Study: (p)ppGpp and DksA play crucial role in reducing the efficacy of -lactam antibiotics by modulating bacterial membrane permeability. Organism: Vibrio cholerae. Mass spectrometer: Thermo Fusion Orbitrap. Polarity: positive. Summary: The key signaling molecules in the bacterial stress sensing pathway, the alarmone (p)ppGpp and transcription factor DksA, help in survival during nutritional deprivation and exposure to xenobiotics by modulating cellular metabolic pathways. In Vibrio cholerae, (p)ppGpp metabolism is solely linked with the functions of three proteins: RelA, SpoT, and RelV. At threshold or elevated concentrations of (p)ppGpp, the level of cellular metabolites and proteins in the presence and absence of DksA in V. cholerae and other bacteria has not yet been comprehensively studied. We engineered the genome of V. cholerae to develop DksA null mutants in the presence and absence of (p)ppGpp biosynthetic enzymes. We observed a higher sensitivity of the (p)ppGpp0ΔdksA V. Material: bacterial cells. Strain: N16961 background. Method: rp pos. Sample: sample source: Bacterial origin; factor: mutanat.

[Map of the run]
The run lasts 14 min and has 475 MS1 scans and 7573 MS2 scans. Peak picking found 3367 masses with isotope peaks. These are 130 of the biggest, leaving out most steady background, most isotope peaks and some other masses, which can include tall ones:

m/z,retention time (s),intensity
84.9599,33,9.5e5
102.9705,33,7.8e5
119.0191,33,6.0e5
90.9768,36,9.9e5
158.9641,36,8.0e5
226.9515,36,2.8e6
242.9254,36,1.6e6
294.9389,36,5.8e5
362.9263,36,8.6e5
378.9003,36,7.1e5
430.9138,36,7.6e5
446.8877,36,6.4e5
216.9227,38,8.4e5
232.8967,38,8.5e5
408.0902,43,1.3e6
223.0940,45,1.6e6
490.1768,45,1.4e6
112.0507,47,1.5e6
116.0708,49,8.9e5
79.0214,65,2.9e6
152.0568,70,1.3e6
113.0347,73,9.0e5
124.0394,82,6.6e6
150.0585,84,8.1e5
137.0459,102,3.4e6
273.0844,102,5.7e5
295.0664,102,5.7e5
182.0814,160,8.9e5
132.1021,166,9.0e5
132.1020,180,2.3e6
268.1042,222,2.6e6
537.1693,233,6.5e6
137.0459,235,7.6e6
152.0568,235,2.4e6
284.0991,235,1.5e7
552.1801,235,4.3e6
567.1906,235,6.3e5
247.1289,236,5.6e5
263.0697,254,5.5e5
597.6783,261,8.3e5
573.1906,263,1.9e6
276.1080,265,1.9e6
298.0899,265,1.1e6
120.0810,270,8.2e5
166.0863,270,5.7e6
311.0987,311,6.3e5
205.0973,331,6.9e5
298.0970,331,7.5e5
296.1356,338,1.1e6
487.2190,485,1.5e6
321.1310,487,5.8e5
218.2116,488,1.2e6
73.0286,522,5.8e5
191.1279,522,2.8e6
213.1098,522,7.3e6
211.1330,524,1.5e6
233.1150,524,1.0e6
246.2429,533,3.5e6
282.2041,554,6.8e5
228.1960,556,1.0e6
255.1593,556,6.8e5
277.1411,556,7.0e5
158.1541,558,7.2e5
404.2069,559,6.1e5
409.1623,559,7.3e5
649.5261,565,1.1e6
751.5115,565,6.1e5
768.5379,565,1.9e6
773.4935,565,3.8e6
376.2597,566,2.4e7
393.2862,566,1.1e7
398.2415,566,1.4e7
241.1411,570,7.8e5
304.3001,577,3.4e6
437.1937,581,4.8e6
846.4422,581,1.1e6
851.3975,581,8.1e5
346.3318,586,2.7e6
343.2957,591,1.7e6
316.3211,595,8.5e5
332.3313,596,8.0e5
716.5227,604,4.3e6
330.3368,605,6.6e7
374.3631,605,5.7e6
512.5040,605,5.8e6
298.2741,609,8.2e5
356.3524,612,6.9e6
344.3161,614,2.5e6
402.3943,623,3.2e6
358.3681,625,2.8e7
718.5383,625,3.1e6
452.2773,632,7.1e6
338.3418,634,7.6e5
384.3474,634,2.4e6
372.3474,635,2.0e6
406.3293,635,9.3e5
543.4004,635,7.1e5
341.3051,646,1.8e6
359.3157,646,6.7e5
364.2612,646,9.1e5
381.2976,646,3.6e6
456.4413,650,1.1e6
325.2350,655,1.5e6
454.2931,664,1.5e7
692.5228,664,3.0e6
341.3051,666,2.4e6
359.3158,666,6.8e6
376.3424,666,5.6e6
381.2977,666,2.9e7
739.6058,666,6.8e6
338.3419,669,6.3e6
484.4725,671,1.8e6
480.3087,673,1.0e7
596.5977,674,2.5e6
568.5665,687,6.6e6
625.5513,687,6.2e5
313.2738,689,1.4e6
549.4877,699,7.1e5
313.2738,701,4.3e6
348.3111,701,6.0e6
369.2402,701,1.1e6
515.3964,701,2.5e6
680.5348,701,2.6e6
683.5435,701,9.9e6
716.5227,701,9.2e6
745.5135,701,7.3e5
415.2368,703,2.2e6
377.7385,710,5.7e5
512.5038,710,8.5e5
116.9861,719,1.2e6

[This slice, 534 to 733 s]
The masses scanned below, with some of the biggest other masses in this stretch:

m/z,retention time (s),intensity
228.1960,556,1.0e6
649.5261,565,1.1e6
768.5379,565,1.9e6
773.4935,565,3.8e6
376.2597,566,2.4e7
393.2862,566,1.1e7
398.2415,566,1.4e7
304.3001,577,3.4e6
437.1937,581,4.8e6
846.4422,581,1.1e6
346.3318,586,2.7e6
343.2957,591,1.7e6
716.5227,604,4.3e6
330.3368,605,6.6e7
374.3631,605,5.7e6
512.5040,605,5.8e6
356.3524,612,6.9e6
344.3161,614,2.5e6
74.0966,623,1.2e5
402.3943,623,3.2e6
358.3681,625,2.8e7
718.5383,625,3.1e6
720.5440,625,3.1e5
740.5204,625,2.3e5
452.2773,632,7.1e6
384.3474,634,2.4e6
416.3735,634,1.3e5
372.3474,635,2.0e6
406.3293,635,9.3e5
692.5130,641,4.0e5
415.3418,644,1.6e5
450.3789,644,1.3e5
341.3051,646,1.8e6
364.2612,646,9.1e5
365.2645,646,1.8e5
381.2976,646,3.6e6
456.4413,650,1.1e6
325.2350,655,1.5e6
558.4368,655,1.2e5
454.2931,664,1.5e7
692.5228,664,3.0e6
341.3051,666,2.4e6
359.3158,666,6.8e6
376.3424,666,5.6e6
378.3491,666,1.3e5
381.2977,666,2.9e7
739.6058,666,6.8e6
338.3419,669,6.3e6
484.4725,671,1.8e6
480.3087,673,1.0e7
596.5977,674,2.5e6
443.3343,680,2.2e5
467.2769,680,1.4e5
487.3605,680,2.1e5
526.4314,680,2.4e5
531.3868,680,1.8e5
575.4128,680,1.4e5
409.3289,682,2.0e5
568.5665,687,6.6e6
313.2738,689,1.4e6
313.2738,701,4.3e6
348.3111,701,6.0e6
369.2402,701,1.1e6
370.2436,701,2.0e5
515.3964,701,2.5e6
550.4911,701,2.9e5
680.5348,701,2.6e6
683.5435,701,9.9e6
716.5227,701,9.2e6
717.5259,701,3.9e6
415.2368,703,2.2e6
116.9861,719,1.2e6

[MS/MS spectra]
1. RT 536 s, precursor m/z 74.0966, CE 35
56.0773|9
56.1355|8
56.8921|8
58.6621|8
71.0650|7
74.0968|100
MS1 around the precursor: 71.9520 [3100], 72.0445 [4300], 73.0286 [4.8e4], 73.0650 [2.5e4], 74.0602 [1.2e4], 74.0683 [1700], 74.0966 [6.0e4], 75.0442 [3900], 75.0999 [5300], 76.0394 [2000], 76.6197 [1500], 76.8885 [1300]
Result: Best ion formula, uncertain: C4H12N+.

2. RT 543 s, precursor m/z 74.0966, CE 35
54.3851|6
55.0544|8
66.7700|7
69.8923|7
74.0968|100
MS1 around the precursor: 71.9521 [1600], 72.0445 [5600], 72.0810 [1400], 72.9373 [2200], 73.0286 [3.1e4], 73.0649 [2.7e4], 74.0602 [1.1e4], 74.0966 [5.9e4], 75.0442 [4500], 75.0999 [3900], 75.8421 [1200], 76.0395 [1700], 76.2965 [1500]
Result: Best ion formula, uncertain: C4H12N+. This scan alone may not settle the call.

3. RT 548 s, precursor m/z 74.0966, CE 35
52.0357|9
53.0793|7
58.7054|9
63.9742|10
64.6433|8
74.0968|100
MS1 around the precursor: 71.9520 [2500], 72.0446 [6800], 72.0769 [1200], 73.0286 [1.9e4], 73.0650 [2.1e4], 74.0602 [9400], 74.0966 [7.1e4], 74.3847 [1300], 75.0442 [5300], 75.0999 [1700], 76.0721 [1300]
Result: Best ion formula, uncertain: C4H12N+.

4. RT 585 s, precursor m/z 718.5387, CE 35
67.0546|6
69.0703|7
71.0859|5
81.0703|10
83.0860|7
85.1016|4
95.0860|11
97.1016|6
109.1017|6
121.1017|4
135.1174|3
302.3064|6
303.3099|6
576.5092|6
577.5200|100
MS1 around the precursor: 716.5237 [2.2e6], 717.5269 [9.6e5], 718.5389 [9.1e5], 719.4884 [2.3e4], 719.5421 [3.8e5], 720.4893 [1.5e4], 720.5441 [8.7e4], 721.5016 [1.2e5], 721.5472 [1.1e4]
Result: Level 3: PE 34:1 | C39H76NO8P | [M+H]+. Sum composition; the individual chains are not resolved.
Peaks:
577.5200 C37H69O4+
302.3064 C18H40NO2+
121.1017 C9H13+
109.1017 C8H13+
97.1016 C7H13+
95.0860 C7H11+
85.1016 C6H13+
83.0860 C6H11+
81.0703 C6H9+
71.0859 C5H11+
69.0703 C5H9+
67.0546 C5H7+

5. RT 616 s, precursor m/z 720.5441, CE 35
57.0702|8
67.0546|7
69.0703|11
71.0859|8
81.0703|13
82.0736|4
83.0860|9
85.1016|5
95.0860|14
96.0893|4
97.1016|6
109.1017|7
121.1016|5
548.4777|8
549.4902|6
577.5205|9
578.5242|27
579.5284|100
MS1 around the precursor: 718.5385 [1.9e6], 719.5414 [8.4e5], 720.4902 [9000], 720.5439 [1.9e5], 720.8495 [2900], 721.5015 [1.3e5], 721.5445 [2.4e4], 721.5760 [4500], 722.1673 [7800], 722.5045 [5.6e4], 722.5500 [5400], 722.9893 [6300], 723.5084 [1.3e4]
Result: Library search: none. No formula scored well. Neutral losses: C2H8NO4P to 579.5284. Fragments with one fitting formula: 109.1017 C8H13+, 97.1016 C7H13+, 95.0860 C7H11+, 85.1016 C6H13+, 83.0860 C6H11+, 81.0703 C6H9+, 71.0859 C5H11+, 69.0703 C5H9+, 67.0546 C5H7+, 57.0702 C4H9+.

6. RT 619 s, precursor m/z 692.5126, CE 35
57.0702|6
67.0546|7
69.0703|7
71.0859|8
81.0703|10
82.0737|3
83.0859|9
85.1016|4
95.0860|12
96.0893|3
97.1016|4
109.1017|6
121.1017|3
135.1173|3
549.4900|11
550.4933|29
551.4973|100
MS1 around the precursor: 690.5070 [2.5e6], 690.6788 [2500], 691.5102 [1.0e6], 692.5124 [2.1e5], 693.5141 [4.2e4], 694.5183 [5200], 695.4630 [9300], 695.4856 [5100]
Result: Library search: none. No formula scored well. Fragments with one fitting formula: 109.1017 C8H13+, 95.0860 C7H11+, 83.0859 C6H11+, 81.0703 C6H9+, 71.0859 C5H11+, 69.0703 C5H9+, 67.0546 C5H7+, 57.0702 C4H9+.

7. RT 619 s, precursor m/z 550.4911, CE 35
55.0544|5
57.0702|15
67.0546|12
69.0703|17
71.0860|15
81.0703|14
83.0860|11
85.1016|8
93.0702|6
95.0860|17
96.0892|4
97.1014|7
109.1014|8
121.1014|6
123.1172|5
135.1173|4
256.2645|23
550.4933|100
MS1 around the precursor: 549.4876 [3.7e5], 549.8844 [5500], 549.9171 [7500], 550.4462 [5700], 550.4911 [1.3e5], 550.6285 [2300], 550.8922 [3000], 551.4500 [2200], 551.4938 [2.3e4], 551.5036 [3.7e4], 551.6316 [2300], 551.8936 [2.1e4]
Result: Composition C35H65O4+; not identified further. What was isolated is the M+1 isotope of that ion.

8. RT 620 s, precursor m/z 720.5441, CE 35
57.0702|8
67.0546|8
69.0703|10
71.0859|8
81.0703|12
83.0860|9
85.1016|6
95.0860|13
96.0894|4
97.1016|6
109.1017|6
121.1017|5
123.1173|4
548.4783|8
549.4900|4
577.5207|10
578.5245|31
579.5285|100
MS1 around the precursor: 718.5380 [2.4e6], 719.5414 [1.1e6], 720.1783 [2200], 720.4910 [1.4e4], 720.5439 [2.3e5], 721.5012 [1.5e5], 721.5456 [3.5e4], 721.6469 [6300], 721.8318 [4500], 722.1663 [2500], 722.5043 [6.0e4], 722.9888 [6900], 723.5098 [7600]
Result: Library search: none. No formula scored well. Neutral losses: C2H8NO4P to 579.5285. Fragments with one fitting formula: 109.1017 C8H13+, 97.1016 C7H13+, 95.0860 C7H11+, 85.1016 C6H13+, 83.0860 C6H11+, 81.0703 C6H9+, 71.0859 C5H11+, 69.0703 C5H9+, 67.0546 C5H7+, 57.0702 C4H9+.

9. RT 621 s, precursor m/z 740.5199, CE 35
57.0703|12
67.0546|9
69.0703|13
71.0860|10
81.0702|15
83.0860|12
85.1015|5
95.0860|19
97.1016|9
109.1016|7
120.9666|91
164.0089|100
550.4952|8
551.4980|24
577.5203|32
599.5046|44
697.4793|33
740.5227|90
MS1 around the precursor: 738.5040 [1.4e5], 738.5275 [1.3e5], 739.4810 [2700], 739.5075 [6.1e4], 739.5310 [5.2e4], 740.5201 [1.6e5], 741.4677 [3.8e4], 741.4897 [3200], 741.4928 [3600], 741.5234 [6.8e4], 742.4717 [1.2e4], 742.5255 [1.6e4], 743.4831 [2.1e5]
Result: This mass peaks at the same time as that of scan 4, and the two masses fit one molecule, C39H76NO8P, as [M+H]+ there and [M+Na]+ here. The ion is then C39H76NNaO8P+.
Peaks:
740.5227 precursor
697.4793 C37H71NaO8P+ loss of C2H5N
599.5046 C37H68NaO4+
164.0089 C2H8NNaO4P+
109.1016 C8H13+
97.1016 C7H13+
95.0860 C7H11+
85.1015 C6H13+
83.0860 C6H11+
81.0702 C6H9+
71.0860 C5H11+
69.0703 C5H9+
67.0546 C5H7+
57.0703 C4H9+

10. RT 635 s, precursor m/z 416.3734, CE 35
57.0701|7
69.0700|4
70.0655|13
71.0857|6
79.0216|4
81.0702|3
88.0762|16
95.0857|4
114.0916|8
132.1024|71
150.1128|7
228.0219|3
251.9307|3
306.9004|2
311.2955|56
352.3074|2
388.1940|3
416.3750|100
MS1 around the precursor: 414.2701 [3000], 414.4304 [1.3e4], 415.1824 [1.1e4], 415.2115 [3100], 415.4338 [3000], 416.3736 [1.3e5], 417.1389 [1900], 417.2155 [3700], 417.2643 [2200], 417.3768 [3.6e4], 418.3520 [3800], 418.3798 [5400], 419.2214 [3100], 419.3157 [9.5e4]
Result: [M+H]+ of C24H49NO4; a weak lead is CCCCCCCCCCCCCCCCCC(=O)OCCN(CCO)CCO or something close to it.
Peaks:
416.3750 precursor
311.2955 C20H39O2+
150.1128 C6H16NO3+
132.1024 C6H14NO2+
114.0916 C6H12NO+
95.0857 C7H11+
88.0762 C4H10NO+
71.0857 C5H11+
70.0655 C4H8N+
69.0700 C5H9+
57.0701 C4H9+

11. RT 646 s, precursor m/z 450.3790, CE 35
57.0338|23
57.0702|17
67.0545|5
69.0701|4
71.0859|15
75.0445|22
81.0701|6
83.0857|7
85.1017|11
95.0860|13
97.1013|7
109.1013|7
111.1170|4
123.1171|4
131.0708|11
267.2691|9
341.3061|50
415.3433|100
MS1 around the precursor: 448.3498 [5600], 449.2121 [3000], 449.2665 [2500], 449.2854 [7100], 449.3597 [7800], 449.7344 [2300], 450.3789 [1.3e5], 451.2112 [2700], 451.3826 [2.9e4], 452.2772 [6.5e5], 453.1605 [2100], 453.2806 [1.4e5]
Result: [M+NH4]+ of C24H48O6; a weak lead is 3-(2,3-Dihydroxypropoxy)-2-hydroxypropyl stearate, CCCCCCCCCCCCCCCCCC(=O)OCC(O)COCC(O)CO or something close to it. Class: Glycerolipids.
Peaks:
415.3433 C24H47O5+ loss of H2O + NH3
341.3061 C21H41O3+
131.0708 C6H11O3+
123.1171 C9H15+
111.1170 C8H15+
109.1013 C8H13+
97.1013 C7H13+
95.0860 C7H11+
85.1017 C6H13+
83.0857 C6H11+
81.0701 C6H9+
75.0445 C3H7O2+
71.0859 C5H11+
69.0701 C5H9+
67.0545 C5H7+
57.0702 C4H9+
57.0338 C3H5O+

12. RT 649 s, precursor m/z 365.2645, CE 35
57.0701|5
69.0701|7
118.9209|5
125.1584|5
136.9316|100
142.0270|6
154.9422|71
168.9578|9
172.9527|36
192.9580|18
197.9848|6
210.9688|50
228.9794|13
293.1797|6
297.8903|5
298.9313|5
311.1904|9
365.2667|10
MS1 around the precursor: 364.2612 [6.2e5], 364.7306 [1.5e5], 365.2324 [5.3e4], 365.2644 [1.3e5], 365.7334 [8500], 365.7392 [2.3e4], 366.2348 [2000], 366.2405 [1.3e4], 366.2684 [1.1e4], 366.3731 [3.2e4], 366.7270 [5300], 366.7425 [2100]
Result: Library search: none. No formula scored well. Fragments with one fitting formula: 69.0701 C5H9+, 57.0701 C4H9+. The spectrum may be mixed.

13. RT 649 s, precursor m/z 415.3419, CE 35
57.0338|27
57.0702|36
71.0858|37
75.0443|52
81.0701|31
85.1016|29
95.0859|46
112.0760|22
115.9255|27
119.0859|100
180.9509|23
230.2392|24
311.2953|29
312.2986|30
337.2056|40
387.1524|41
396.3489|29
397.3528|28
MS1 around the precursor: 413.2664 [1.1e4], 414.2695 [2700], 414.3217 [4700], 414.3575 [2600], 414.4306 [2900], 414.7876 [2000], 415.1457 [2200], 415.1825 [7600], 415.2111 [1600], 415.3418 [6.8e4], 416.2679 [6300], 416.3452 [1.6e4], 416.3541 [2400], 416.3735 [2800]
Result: Elutes with scan 11, which has this ion among its fragments, so it may be a piece broken off in the ion source. From this scan alone: Best ion formula, uncertain: C24H47O5+. This spectrum alone may not be enough to confirm it.
Peaks:
311.2953 C20H39O2+
119.0859 C9H11+
95.0859 C7H11+
85.1016 C6H13+
81.0701 C6H9+
75.0443 C3H7O2+
71.0858 C5H11+
57.0702 C4H9+
57.0338 C3H5O+

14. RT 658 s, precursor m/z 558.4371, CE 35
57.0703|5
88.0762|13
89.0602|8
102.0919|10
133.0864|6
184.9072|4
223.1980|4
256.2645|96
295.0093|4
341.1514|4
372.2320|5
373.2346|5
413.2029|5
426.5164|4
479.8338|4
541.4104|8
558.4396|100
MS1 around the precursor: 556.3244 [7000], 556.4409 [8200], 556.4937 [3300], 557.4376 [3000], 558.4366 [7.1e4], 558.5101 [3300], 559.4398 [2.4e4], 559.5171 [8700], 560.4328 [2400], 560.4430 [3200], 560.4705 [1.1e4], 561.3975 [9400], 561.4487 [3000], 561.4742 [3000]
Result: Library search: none. Tentative formulas, best first: C31H60NO7+ 0.83. Assuming C31H60NO7+: fragment formulas: 256.2645 C16H34NO+, 57.0703 C4H9+.

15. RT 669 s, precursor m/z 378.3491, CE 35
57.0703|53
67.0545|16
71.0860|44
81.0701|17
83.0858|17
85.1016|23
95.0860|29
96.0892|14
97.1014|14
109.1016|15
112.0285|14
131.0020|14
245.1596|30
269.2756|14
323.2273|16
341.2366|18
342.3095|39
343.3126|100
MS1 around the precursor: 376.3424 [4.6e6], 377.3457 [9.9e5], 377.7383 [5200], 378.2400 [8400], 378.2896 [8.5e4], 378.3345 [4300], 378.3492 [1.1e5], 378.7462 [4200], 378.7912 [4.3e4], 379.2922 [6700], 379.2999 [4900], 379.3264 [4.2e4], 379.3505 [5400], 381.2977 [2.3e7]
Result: Best ion formula, uncertain: C21H46NO4+. What was isolated is the M+2 isotope of that ion. The spectrum may be mixed.

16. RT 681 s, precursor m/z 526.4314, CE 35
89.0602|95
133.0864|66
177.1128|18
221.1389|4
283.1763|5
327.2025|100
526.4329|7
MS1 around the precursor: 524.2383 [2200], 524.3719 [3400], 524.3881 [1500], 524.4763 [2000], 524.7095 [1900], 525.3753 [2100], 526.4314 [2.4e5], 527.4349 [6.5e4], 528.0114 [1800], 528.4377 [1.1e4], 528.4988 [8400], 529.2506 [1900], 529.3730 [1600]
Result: C27H60NO8+; most likely C27H56O8 as [M+NH4]+. No structure assigned.
Peaks:
526.4329 precursor
327.2025 C14H31O8+
283.1763 C12H27O7+

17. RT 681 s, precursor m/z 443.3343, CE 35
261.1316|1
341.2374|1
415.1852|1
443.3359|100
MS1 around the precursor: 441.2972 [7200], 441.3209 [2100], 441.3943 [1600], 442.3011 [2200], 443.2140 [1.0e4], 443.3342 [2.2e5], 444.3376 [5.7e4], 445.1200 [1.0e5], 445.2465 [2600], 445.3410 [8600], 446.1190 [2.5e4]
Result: Composition C23H48NaO6+; not identified further. Another ion of the same compound would help confirm this.

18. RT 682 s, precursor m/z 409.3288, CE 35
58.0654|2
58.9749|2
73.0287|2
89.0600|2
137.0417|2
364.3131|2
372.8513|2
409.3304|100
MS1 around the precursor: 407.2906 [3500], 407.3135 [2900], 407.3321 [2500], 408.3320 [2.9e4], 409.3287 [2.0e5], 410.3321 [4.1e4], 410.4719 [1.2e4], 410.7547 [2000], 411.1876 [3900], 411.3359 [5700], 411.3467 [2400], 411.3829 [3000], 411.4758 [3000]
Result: Composition C23H46NaO4+; not identified further. Another ion of the same compound would help confirm this.

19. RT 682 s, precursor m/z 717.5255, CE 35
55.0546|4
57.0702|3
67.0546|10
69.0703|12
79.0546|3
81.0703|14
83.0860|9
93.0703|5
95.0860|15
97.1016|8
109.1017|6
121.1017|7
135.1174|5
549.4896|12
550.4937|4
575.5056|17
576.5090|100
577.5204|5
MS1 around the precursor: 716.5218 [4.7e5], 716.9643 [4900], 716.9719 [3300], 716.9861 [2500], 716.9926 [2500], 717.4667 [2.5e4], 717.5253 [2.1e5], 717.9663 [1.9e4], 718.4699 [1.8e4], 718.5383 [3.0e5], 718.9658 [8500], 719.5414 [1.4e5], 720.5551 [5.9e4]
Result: Composition C39H75NO8P+; not identified further. What was isolated is the M+1 isotope of that ion.

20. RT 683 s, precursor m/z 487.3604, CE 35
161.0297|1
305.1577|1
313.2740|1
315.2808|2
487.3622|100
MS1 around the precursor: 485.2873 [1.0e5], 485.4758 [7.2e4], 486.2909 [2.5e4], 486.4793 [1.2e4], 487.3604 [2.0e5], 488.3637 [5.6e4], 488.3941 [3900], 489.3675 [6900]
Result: Composition C25H52NaO7+; not identified further. Another ion of the same compound would help confirm this.

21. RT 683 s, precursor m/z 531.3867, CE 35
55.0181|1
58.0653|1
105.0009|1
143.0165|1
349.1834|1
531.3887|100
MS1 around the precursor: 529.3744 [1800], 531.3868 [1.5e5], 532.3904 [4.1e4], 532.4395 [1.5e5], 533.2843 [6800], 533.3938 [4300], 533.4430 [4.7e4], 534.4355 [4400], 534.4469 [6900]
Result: Elutes with scan 16, and together they fit one molecule, C27H56O8, as [M+NH4]+ there and [M+Na]+ here. So this ion is probably C27H56NaO8+.

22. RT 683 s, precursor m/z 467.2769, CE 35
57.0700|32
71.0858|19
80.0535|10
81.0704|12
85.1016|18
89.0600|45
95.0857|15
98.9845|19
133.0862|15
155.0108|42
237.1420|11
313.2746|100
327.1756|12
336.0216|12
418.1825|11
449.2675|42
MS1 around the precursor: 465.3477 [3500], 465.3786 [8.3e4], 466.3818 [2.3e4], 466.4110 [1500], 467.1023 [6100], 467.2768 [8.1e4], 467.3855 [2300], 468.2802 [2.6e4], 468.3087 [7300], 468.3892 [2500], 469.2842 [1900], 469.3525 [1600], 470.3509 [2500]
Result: Probably LPG 16:0, C22H45O9P, as [M+H-H2O]+.
Peaks:
449.2675 C22H42O7P+ loss of H2O
313.2746 C19H37O3+
155.0108 C3H8O5P+
133.0862 C6H13O3+
98.9845 H4O4P+
95.0857 C7H11+
89.0600 C4H9O2+
85.1016 C6H13+
81.0704 C6H9+
71.0858 C5H11+
57.0700 C4H9+

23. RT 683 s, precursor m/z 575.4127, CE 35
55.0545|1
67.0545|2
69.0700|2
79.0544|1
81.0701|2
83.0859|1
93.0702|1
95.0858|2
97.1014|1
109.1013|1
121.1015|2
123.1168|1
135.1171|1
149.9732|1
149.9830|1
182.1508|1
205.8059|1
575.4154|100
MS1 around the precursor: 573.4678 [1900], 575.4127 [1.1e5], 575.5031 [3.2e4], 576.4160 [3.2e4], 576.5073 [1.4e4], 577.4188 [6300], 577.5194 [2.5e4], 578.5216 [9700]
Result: C29H60NaO9+; most likely C29H60O9 as [M+Na]+. No structure assigned. Another ion of the same compound would help confirm this.
Peaks:
575.4154 precursor
135.1171 C10H15+
123.1168 C9H15+
121.1015 C9H13+
109.1013 C8H13+
97.1014 C7H13+
95.0858 C7H11+
93.0702 C7H9+
83.0859 C6H11+
81.0701 C6H9+
79.0544 C6H7+
69.0700 C5H9+
67.0545 C5H7+
55.0545 C4H7+

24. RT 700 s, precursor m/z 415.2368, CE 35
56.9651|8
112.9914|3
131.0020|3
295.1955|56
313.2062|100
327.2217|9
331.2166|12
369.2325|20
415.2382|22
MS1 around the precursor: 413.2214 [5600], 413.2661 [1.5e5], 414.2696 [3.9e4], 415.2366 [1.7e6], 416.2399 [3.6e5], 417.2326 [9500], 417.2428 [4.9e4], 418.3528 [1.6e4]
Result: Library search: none. Tentative formulas, best first: C19H35N4O4S+ 0.12. Neutral losses: CH2O2 to 369.2325.

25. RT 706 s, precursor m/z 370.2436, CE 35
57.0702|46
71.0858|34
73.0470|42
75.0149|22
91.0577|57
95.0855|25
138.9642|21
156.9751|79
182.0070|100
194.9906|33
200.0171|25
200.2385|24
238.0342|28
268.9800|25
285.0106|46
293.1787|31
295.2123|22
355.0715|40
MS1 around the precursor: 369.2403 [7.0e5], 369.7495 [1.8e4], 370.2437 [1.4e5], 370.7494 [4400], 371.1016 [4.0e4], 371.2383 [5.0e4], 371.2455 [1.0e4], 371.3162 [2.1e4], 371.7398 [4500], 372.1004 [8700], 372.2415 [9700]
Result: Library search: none. No formula scored well. Neutral losses: C2H5NO2 to 295.2123. Fragments with one fitting formula: 95.0855 C7H11+, 71.0858 C5H11+, 57.0702 C4H9+.

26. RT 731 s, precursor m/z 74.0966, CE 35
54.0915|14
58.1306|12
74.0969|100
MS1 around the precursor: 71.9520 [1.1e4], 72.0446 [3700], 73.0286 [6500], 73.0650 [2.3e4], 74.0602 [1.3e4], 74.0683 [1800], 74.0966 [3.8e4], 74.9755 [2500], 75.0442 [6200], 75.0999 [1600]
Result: Best ion formula, uncertain: C4H12N+. This scan alone may not settle the call.

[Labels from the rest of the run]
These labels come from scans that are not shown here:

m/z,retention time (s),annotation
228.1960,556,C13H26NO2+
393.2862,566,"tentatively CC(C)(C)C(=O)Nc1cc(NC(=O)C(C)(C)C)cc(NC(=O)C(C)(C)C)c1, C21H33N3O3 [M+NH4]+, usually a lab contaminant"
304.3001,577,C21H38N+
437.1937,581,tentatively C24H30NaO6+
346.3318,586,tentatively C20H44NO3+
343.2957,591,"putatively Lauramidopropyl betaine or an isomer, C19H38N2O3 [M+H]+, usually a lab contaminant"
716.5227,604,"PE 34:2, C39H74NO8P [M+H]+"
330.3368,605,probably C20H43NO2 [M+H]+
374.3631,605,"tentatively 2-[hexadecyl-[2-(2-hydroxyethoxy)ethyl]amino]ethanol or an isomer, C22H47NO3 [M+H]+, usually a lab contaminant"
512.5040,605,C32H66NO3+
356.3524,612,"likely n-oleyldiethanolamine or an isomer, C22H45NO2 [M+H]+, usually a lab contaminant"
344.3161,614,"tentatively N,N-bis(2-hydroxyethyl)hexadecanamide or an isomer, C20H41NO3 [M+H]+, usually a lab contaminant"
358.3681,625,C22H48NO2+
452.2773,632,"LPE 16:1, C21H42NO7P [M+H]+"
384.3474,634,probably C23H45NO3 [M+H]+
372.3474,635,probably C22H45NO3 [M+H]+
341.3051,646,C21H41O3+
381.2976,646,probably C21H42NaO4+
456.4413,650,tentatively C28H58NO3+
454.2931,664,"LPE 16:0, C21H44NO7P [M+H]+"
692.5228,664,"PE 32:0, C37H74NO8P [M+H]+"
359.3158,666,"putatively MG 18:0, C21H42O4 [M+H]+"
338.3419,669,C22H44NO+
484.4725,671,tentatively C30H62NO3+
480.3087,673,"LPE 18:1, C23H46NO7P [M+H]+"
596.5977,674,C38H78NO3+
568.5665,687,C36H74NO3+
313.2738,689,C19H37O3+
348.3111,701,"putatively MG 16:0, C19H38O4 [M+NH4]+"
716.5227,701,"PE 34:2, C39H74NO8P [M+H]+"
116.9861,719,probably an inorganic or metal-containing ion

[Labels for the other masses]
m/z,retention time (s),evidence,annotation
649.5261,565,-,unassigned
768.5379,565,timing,"probably [2M+NH4]+ of the molecule that gives 393.2862 (C21H33N3O3), usually a lab contaminant"
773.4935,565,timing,"probably [2M+Na]+ of the molecule that gives 393.2862 (C21H33N3O3), usually a lab contaminant"
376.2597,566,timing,"probably [M+H]+ of the molecule that gives 393.2862 (C21H33N3O3), usually a lab contaminant"
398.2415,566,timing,"probably [M+Na]+ of the molecule that gives 393.2862 (C21H33N3O3), usually a lab contaminant"
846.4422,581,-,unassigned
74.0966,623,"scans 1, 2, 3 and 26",tentatively C4H12N+
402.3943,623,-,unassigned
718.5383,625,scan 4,"PE 34:1, C39H76NO8P [M+H]+"
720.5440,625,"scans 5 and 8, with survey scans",probably an isotope peak of 718.5383
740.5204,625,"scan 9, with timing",probably [M+Na]+ of the molecule that gives 718.5383 (PE 34:1)
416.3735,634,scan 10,"tentatively CCCCCCCCCCCCCCCCCC(=O)OCCN(CCO)CCO or an isomer, C24H49NO4 [M+H]+, usually a lab contaminant"
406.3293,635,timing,probably [M+Na]+ of the molecule that gives 384.3474 (C23H45NO3)
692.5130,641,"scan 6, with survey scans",probably an isotope peak of 690.5071
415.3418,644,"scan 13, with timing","C24H47O5+, probably an in-source fragment of the molecule that gives 450.3789 (C24H48O6), usually a lab contaminant"
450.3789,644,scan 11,"tentatively 3-(2,3-Dihydroxypropoxy)-2-hydroxypropyl stearate or an isomer, C24H48O6 [M+NH4]+, usually a lab contaminant"
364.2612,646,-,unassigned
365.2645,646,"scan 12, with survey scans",probably an isotope peak of 364.2612
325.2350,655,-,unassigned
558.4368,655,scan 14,unassigned
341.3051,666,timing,probably [M+H-H2O]+ of the molecule that gives 359.3158 (putatively MG 18:0)
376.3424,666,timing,probably [M+NH4]+ of the molecule that gives 359.3158 (putatively MG 18:0)
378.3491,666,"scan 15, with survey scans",probably an isotope peak of 376.3424
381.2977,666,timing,probably [M+Na]+ of the molecule that gives 359.3158 (putatively MG 18:0)
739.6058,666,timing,probably [2M+Na]+ of the molecule that gives 359.3158 (putatively MG 18:0)
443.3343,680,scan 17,"probably C23H48NaO6+, in a PEG-type series, so probably a contaminant"
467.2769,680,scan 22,"likely LPG 16:0, C22H45O9P [M+H-H2O]+"
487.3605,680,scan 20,"probably C25H52NaO7+, in a PEG-type series, so probably a contaminant"
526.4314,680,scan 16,"probably C27H56O8 [M+NH4]+, in a PEG-type series, so probably a contaminant"
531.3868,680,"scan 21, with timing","probably [M+Na]+ of the molecule that gives 526.4314 (C27H56O8), in a PEG-type series, so probably a contaminant"
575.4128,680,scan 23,"probably C29H60O9 [M+Na]+, in a PEG-type series, so probably a contaminant"
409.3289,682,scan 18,probably C23H46NaO4+
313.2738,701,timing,probably [M+H-H2O]+ of the molecule that gives 348.3111 (putatively MG 16:0)
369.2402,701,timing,probably [M+K]+ of the molecule that gives 348.3111 (putatively MG 16:0)
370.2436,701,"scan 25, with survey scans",probably an isotope peak of 369.2402
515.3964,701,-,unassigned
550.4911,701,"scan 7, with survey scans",probably an isotope peak of 549.4877
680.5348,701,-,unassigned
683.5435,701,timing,probably [2M+Na]+ of the molecule that gives 348.3111 (putatively MG 16:0)
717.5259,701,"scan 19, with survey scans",probably an isotope peak of 716.5227
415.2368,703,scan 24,unassigned

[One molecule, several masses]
- At 566 s, 5 masses probably come from one molecule, tentatively CC(C)(C)C(=O)Nc1cc(NC(=O)C(C)(C)C)cc(NC(=O)C(C)(C)C)c1 (C21H33N3O3), usually a lab contaminant: 393.2862 [M+NH4]+, 376.2597 [M+H]+, 398.2415 [M+Na]+, 773.4935 [2M+Na]+ and 768.5379 [2M+NH4]+.
- At 625 s, 2 masses probably come from one molecule, PE 34:1 (C39H76NO8P): 718.5383 [M+H]+ and 740.5204 [M+Na]+.
- At 634 s, 2 masses probably come from one molecule, C23H45NO3: 384.3474 [M+H]+ and 406.3293 [M+Na]+.
- At 644 s, 2 masses probably come from one molecule, tentatively 3-(2,3-Dihydroxypropoxy)-2-hydroxypropyl stearate or an isomer (C24H48O6), usually a lab contaminant: 450.3789 [M+NH4]+ and 415.3418 fragment.
- At 666 s, 5 masses probably come from one molecule, putatively MG 18:0 (C21H42O4): 359.3158 [M+H]+, 381.2977 [M+Na]+, 376.3424 [M+NH4]+, 341.3051 [M+H-H2O]+ and 739.6058 [2M+Na]+.
- At 680 s, 2 masses probably come from one molecule, C27H56O8, in a PEG-type series, so probably a contaminant: 526.4314 [M+NH4]+ and 531.3868 [M+Na]+.
- At 701 s, 4 masses probably come from one molecule, putatively MG 16:0 (C19H38O4): 348.3111 [M+NH4]+, 369.2402 [M+K]+, 313.2738 [M+H-H2O]+ and 683.5435 [2M+Na]+.